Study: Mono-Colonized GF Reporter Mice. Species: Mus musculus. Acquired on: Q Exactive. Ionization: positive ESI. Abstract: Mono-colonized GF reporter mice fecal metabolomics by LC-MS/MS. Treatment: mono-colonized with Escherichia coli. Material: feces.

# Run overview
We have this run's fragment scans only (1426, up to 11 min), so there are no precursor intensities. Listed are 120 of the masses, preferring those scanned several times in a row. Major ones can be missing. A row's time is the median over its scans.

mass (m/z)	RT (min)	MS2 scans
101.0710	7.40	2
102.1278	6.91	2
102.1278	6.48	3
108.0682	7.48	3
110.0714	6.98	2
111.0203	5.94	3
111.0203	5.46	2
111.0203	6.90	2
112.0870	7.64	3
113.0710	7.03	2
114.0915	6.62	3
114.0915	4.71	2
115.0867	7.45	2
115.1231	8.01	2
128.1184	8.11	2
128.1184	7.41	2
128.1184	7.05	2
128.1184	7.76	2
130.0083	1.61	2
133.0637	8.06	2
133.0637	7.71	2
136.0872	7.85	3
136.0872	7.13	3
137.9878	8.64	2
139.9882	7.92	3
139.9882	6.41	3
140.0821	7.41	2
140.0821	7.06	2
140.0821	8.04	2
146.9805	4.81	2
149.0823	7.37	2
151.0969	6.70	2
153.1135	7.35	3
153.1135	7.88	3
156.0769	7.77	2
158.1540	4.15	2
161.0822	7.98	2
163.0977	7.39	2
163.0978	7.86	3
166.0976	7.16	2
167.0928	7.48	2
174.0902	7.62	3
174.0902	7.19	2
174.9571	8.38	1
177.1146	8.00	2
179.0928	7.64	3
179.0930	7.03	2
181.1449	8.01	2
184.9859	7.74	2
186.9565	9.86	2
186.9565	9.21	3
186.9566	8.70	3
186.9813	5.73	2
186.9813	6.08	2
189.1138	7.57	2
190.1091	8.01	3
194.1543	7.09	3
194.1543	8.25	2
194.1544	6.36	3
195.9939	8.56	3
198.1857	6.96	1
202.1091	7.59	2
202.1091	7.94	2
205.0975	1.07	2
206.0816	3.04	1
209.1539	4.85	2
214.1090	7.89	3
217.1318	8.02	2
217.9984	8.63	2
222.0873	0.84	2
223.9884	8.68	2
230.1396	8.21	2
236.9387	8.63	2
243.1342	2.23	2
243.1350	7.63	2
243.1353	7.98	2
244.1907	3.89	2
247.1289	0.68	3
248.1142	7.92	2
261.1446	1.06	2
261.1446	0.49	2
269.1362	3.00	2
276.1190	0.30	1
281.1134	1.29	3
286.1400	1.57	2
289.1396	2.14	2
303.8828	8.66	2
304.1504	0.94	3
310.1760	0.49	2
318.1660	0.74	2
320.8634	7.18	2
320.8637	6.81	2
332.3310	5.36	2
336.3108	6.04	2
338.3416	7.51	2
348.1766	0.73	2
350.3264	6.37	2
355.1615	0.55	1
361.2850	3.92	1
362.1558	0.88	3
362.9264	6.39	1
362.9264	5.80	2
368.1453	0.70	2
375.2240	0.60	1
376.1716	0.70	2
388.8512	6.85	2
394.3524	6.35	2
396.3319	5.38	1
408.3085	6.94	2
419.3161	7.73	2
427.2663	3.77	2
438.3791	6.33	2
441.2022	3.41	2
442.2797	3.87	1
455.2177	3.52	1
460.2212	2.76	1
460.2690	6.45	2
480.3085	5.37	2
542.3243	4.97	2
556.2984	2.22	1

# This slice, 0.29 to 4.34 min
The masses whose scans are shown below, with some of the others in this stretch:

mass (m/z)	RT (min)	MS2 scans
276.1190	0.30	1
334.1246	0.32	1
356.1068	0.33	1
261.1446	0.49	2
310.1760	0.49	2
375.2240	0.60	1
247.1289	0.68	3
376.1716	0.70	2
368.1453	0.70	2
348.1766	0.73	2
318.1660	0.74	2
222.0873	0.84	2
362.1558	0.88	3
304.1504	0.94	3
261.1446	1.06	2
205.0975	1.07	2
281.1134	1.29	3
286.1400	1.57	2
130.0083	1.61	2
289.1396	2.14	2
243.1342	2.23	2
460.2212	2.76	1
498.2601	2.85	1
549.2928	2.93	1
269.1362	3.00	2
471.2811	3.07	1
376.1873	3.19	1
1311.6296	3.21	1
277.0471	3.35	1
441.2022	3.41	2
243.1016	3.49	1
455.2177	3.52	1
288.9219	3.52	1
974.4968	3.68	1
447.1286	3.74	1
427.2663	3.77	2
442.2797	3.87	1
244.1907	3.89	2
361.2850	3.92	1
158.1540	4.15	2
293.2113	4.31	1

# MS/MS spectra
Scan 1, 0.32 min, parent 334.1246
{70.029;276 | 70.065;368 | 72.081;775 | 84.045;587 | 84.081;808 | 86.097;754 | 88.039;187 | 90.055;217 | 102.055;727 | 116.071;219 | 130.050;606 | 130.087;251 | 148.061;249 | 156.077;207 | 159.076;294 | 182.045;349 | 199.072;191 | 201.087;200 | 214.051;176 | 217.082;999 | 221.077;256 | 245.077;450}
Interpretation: Tentatively Asp-Ala-Glu, CC(NC(=O)C(N)CC(=O)O)C(=O)NC(CCC(=O)O)C(=O)O or a related isomer (C12H19N3O8, [M+H]+). Confidence 0.51.
Peak assignments: 70.029 C3H4NO+; 70.065 C4H8N+; 72.081 C4H10N+; 84.045 C4H6NO+; 84.081 C5H10N+; 86.097 C5H12N+; 88.039 C3H6NO2+; 90.055 C3H8NO2+; 102.055 C4H8NO2+; 116.071 C5H10NO2+; 130.050 C5H8NO3+; 130.087 C6H12NO2+; 148.061 C5H10NO4+; 156.077 C6H10N3O2+; 159.076 C6H11N2O3+; 182.045 C8H8NO4+; 199.072 C8H11N2O4+; 201.087 C8H13N2O4+; 217.082 C8H13N2O5+; 221.077 C7H13N2O6+; 245.077 C9H13N2O6+

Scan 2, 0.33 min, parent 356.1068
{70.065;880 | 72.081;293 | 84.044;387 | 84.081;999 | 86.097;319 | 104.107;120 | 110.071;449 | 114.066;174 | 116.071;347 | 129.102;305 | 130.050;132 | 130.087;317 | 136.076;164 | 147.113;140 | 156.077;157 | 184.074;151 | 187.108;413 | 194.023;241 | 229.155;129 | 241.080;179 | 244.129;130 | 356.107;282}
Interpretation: Appears at about the same time as scan 1, and the two masses fit one molecule, C12H19N3O8, as [M+H]+ there and [M+Na]+ here. So this ion is probably C12H19N3NaO8+.
Peak assignments: 70.065 C4H8N+; 72.081 C4H10N+; 84.044 C4H6NO+; 84.081 C5H10N+; 86.097 C5H12N+; 104.107 C5H14NO+; 110.071 C5H8N3+; 114.066 C4H8N3O+; 116.071 C5H10NO2+; 129.102 C6H13N2O+; 130.050 C5H8NO3+; 130.087 C6H12NO2+; 136.076 C8H10NO+; 147.113 C6H15N2O2+; 156.077 C6H10N3O2+; 187.108 C8H15N2O3+; 241.080 C8H14N2NaO5+; 244.129 C10H18N3O4+; 356.107 precursor

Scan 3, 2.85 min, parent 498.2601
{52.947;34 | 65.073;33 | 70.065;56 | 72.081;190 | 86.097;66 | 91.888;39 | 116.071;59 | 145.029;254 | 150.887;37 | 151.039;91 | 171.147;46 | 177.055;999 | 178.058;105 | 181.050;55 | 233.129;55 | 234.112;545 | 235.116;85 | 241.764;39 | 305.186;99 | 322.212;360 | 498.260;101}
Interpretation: C27H36N3O6+; most likely C27H35N3O6 as [M+H]+. No structure assigned. Confidence 0.99.
Chance of each structure for C27H35N3O6 [M+H]+: COc1cc(C=CC(=O)NCCCN(CCCCN)C(=O)C=Cc2ccc(O)c(OC)c2)ccc1O, p=29%; Di-feruloyl-spermidine, COc1cc(C=CC(=O)NCCCCNCCCNC(=O)C=Cc2ccc(O)c(OC)c2)ccc1O, p=17%; COc1cc(C=CC(=O)NCCCCN(CCCN)C(=O)C=Cc2ccc(O)c(OC)c2)ccc1O, p=5%; other, p=49%
Peak assignments: 70.065 C4H8N+; 72.081 C4H10N+; 86.097 C5H12N+; 116.071 C5H10NO2+; 145.029 C9H5O2+; 151.039 C8H7O3+; 177.055 C10H9O3+; 181.050 C9H9O4+; 233.129 C13H17N2O2+; 234.112 C13H16NO3+; 305.186 C17H25N2O3+; 322.212 C17H28N3O3+; 498.260 precursor

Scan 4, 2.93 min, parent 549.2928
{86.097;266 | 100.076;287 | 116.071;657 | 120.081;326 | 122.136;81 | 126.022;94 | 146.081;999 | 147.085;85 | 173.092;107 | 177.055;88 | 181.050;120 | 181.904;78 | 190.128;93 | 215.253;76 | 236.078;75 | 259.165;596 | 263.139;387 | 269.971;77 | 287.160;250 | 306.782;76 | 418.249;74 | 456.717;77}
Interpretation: C27H41N4O8+; most likely C27H40N4O8 as [M+H]+. No structure assigned. Confidence 0.93. Likely class: Carboxylic acids and derivatives.
Peak assignments: 86.097 C5H12N+; 100.076 C5H10NO+; 116.071 C5H10NO2+; 120.081 C8H10N+; 146.081 C6H12NO3+; 173.092 C7H13N2O3+; 177.055 C10H9O3+; 181.050 C9H9O4+; 259.165 C12H23N2O4+; 263.139 C14H19N2O3+; 287.160 C13H23N2O5+; 418.249 C26H32N3O2+

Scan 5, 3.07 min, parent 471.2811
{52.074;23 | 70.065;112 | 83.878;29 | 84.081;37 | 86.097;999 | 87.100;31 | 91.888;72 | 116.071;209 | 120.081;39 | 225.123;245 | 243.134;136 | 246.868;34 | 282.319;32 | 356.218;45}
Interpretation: C22H39N4O7+; most likely C22H38N4O7 as [M+H]+. No structure assigned. Confidence 0.95.
Peak assignments: 70.065 C4H8N+; 86.097 C5H12N+; 116.071 C5H10NO2+; 225.123 C11H17N2O3+; 243.134 C11H19N2O4+; 356.218 C17H30N3O5+

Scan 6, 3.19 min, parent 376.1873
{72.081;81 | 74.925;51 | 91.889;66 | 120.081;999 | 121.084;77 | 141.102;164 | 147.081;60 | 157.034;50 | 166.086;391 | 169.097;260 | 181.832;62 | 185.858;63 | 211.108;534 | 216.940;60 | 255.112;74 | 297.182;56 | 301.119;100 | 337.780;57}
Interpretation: C19H26N3O5+; most likely C19H25N3O5 as [M+H]+. No structure assigned. Confidence 0.94. Likely class: Carboxylic acids and derivatives.
Chance of each structure for C19H25N3O5 [M+H]+: CC(C)CC1NC(=O)C(CC(=O)NC(Cc2ccccc2)C(=O)O)NC1=O (in silico), p=22%; other, p=78%
Peak assignments: 72.081 C4H10N+; 120.081 C8H10N+; 141.102 C7H13N2O+; 147.081 C10H11O+; 166.086 C9H12NO2+; 169.097 C8H13N2O2+; 211.108 C10H15N2O3+; 255.112 C15H15N2O2+; 301.119 C16H17N2O4+

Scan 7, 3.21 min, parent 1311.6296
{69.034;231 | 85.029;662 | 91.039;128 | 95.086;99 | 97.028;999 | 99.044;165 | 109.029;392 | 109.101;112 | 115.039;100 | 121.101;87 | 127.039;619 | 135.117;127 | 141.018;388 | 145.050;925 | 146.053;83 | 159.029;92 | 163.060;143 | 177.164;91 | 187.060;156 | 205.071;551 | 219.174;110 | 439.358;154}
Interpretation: C61H99O30+; most likely C61H98O30 as [M+H]+. No structure assigned. Confidence 0.91.
Peak assignments: 69.034 C4H5O+; 85.029 C4H5O2+; 91.039 C3H7O3+; 95.086 C7H11+; 97.028 C5H5O2+; 99.044 C5H7O2+; 109.029 C6H5O2+; 109.101 C8H13+; 115.039 C5H7O3+; 121.101 C9H13+; 127.039 C6H7O3+; 135.117 C10H15+; 141.018 C6H5O4+; 145.050 C6H9O4+; 159.029 C6H7O5+; 163.060 C6H11O5+; 177.164 C13H21+; 187.060 C8H11O5+; 205.071 C8H13O6+; 219.174 C15H23O+; 439.358 C30H47O2+

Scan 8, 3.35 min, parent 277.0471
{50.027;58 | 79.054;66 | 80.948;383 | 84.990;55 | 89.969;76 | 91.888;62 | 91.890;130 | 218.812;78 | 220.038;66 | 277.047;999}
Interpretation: Likely inorganic or metal-containing ion. Confidence 0.65.

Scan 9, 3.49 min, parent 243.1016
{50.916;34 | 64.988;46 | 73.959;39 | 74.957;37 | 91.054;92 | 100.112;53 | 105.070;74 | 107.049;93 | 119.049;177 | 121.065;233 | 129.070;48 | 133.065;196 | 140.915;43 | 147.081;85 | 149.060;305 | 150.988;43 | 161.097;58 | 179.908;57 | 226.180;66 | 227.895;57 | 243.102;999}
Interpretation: Ion formula C15H15O3+; adduct and structure open. Confidence 0.99.
Peak assignments: 91.054 C7H7+; 105.070 C8H9+; 107.049 C7H7O+; 119.049 C8H7O+; 121.065 C8H9O+; 129.070 C10H9+; 133.065 C9H9O+; 147.081 C10H11O+; 149.060 C9H9O2+; 161.097 C11H13O+; 243.102 precursor

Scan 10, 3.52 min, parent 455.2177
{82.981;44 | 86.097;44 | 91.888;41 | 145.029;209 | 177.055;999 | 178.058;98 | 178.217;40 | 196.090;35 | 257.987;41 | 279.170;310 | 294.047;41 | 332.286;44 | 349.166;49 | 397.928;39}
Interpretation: C25H31N2O6+; most likely C25H30N2O6 as [M+H]+. No structure assigned. Confidence 0.98.
Chance of each structure for C25H30N2O6 [M+H]+: COc1cc(C=CC(=O)NCCCCCNC(=O)C=Cc2ccc(O)c(OC)c2)ccc1O (in silico), p=21%; other, p=79%
Peak assignments: 86.097 C5H12N+; 145.029 C9H5O2+; 177.055 C10H9O3+; 279.170 C15H23N2O3+; 349.166 C19H25O6+

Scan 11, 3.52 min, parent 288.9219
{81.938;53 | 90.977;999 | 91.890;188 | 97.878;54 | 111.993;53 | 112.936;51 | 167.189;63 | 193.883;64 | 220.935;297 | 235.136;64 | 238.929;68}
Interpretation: Likely inorganic or metal-containing ion. Confidence 0.80.

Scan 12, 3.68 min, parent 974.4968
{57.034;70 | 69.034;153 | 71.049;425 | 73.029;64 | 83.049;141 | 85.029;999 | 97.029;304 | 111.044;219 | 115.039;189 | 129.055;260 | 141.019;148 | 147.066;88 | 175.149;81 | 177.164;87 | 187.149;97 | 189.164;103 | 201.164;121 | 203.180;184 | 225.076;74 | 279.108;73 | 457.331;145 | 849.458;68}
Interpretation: C47H76NO20+; most likely C47H72O20 as [M+NH4]+. No structure assigned. Confidence 0.92.
Chance of each structure for C47H72O20 [M+NH4]+: CC1OC(OC2C(OC(=O)C34CCC(C)(C)CC3C3=CCC5C6(C)CC(O)C(OC7OC(C(=O)O)C(O)C(O)C7O)C(C)(C(=O)O)C6CCC5(C)C3(C)CC4)OCC(O)C2O)C(O)C(O)C1O, p=19%; other, p=81%
Peak assignments: 57.034 C3H5O+; 69.034 C4H5O+; 71.049 C4H7O+; 73.029 C3H5O2+; 83.049 C5H7O+; 85.029 C4H5O2+; 97.029 C5H5O2+; 111.044 C6H7O2+; 115.039 C5H7O3+; 129.055 C6H9O3+; 141.019 C6H5O4+; 147.066 C6H11O4+; 175.149 C13H19+; 177.164 C13H21+; 187.149 C14H19+; 189.164 C14H21+; 201.164 C15H21+; 203.180 C15H23+; 225.076 C11H13O5+; 279.108 C11H19O8+; 457.331 C29H45O4+

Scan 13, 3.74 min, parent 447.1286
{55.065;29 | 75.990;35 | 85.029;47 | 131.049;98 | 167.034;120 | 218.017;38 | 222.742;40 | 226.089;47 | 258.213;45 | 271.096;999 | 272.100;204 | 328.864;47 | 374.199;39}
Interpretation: C22H23O10+; most likely C22H22O10 as [M+H]+. No structure assigned. A better scan would help confirm this. Confidence 0.92.
Peak assignments: 85.029 C4H5O2+; 131.049 C9H7O+; 167.034 C8H7O4+; 271.096 C16H15O4+

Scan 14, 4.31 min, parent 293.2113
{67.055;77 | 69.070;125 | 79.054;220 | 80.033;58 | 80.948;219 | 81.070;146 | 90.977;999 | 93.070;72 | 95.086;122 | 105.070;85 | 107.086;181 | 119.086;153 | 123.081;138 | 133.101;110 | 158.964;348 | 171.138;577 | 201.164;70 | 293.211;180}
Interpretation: Ion formula C18H29O3+; adduct and structure open. Confidence 0.99.
Peak assignments: 67.055 C5H7+; 69.070 C5H9+; 79.054 C6H7+; 81.070 C6H9+; 93.070 C7H9+; 95.086 C7H11+; 105.070 C8H9+; 107.086 C8H11+; 119.086 C9H11+; 123.081 C8H11O+; 133.101 C10H13+; 171.138 C10H19O2+; 201.164 C15H21+; 293.211 precursor

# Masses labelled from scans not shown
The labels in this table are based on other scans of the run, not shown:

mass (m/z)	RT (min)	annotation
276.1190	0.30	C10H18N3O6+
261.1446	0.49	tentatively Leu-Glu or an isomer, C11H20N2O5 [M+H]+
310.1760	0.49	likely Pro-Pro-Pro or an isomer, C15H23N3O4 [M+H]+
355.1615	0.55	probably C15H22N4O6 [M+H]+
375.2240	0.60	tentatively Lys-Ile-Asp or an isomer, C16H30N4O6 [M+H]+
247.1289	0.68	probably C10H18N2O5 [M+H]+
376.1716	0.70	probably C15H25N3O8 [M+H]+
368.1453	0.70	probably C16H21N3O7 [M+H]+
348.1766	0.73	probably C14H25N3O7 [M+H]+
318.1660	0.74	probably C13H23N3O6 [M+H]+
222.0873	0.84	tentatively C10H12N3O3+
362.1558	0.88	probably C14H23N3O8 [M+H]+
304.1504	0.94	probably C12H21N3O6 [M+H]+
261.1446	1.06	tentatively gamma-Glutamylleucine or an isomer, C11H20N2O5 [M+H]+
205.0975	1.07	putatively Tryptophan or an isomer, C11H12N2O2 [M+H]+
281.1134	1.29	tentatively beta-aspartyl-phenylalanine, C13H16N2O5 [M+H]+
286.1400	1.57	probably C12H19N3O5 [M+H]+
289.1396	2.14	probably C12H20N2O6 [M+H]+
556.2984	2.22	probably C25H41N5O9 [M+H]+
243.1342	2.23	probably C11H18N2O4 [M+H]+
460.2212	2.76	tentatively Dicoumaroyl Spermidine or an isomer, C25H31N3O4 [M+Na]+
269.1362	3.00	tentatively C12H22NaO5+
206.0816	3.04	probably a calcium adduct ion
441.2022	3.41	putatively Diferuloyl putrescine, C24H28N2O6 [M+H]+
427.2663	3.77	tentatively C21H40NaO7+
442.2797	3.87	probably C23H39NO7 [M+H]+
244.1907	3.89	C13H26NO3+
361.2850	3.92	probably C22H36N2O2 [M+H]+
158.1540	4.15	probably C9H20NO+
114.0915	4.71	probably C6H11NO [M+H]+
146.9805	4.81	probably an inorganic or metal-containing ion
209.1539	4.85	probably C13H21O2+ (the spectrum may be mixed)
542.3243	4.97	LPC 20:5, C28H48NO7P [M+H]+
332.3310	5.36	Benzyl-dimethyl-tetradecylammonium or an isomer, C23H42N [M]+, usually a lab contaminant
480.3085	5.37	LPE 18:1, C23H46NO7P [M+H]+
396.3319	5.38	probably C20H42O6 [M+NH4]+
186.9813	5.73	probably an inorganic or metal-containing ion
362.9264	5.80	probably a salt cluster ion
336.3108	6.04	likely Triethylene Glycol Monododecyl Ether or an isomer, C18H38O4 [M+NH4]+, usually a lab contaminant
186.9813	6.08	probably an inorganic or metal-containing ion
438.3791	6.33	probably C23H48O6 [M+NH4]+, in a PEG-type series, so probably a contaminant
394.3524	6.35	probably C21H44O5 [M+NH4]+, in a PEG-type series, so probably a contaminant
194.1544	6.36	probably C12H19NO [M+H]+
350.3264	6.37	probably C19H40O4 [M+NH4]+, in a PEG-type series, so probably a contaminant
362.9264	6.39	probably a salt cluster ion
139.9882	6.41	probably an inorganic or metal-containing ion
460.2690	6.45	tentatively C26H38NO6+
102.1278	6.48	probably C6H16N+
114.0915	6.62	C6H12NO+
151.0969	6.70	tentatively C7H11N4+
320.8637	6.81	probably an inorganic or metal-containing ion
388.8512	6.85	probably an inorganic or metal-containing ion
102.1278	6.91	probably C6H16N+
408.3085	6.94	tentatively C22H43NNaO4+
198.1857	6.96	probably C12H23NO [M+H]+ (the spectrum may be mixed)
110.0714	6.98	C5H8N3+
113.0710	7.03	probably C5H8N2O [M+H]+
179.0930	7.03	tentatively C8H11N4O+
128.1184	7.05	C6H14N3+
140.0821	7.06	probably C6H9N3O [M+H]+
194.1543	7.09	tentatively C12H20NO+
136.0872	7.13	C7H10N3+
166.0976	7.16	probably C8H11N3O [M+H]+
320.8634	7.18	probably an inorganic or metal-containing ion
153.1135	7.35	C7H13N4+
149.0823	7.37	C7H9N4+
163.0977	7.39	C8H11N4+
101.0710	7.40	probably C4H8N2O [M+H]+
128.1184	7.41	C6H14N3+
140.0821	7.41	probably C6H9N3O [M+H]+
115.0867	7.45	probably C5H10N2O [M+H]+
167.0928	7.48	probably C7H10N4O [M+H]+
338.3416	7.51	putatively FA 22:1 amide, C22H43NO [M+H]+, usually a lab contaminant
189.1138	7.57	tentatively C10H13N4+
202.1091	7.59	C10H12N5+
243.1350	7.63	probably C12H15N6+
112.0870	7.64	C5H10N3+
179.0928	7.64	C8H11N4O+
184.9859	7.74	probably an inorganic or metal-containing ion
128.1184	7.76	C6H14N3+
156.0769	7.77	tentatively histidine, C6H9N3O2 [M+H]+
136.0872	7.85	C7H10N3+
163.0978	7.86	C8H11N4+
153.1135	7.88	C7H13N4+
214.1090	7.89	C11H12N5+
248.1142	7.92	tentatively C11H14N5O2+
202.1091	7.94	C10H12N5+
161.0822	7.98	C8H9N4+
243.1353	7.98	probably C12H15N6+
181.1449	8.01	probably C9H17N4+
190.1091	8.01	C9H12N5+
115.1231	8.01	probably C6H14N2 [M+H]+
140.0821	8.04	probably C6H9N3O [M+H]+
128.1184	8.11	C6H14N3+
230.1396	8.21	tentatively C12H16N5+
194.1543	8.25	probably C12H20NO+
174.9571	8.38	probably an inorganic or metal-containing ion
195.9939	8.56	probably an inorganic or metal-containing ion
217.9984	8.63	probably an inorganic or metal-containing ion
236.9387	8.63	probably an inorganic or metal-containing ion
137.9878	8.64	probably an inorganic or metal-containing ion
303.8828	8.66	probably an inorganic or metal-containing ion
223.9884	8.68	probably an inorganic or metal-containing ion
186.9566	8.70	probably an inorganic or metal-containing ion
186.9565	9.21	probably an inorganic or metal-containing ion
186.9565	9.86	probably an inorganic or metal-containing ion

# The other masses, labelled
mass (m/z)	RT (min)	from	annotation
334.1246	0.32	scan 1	tentatively Asp-Ala-Glu or an isomer, C12H19N3O8 [M+H]+
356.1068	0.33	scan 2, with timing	probably [M+Na]+ of the molecule that gives 334.1246 (tentatively Asp-Ala-Glu or an isomer)
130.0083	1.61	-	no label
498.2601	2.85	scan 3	probably C27H35N3O6 [M+H]+
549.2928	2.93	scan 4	probably C27H40N4O8 [M+H]+
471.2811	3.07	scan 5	probably C22H38N4O7 [M+H]+
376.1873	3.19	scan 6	probably C19H25N3O5 [M+H]+
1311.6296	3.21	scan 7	probably C61H98O30 [M+H]+
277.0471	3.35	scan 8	probably an inorganic or metal-containing ion
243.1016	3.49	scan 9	C15H15O3+
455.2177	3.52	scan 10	probably C25H30N2O6 [M+H]+
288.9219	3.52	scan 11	probably an inorganic or metal-containing ion
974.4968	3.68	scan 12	probably C47H72O20 [M+NH4]+
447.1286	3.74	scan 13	probably C22H22O10 [M+H]+
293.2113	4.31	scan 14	C18H29O3+
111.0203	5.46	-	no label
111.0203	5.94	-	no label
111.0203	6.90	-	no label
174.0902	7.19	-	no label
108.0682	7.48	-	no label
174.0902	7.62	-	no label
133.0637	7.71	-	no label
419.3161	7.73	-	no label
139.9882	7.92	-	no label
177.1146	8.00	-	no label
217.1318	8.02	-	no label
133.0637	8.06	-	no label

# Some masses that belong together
- At 0.32 min, 2 masses probably come from one molecule, tentatively Asp-Ala-Glu or an isomer (C12H19N3O8): 334.1246 [M+H]+ and 356.1068 [M+Na]+.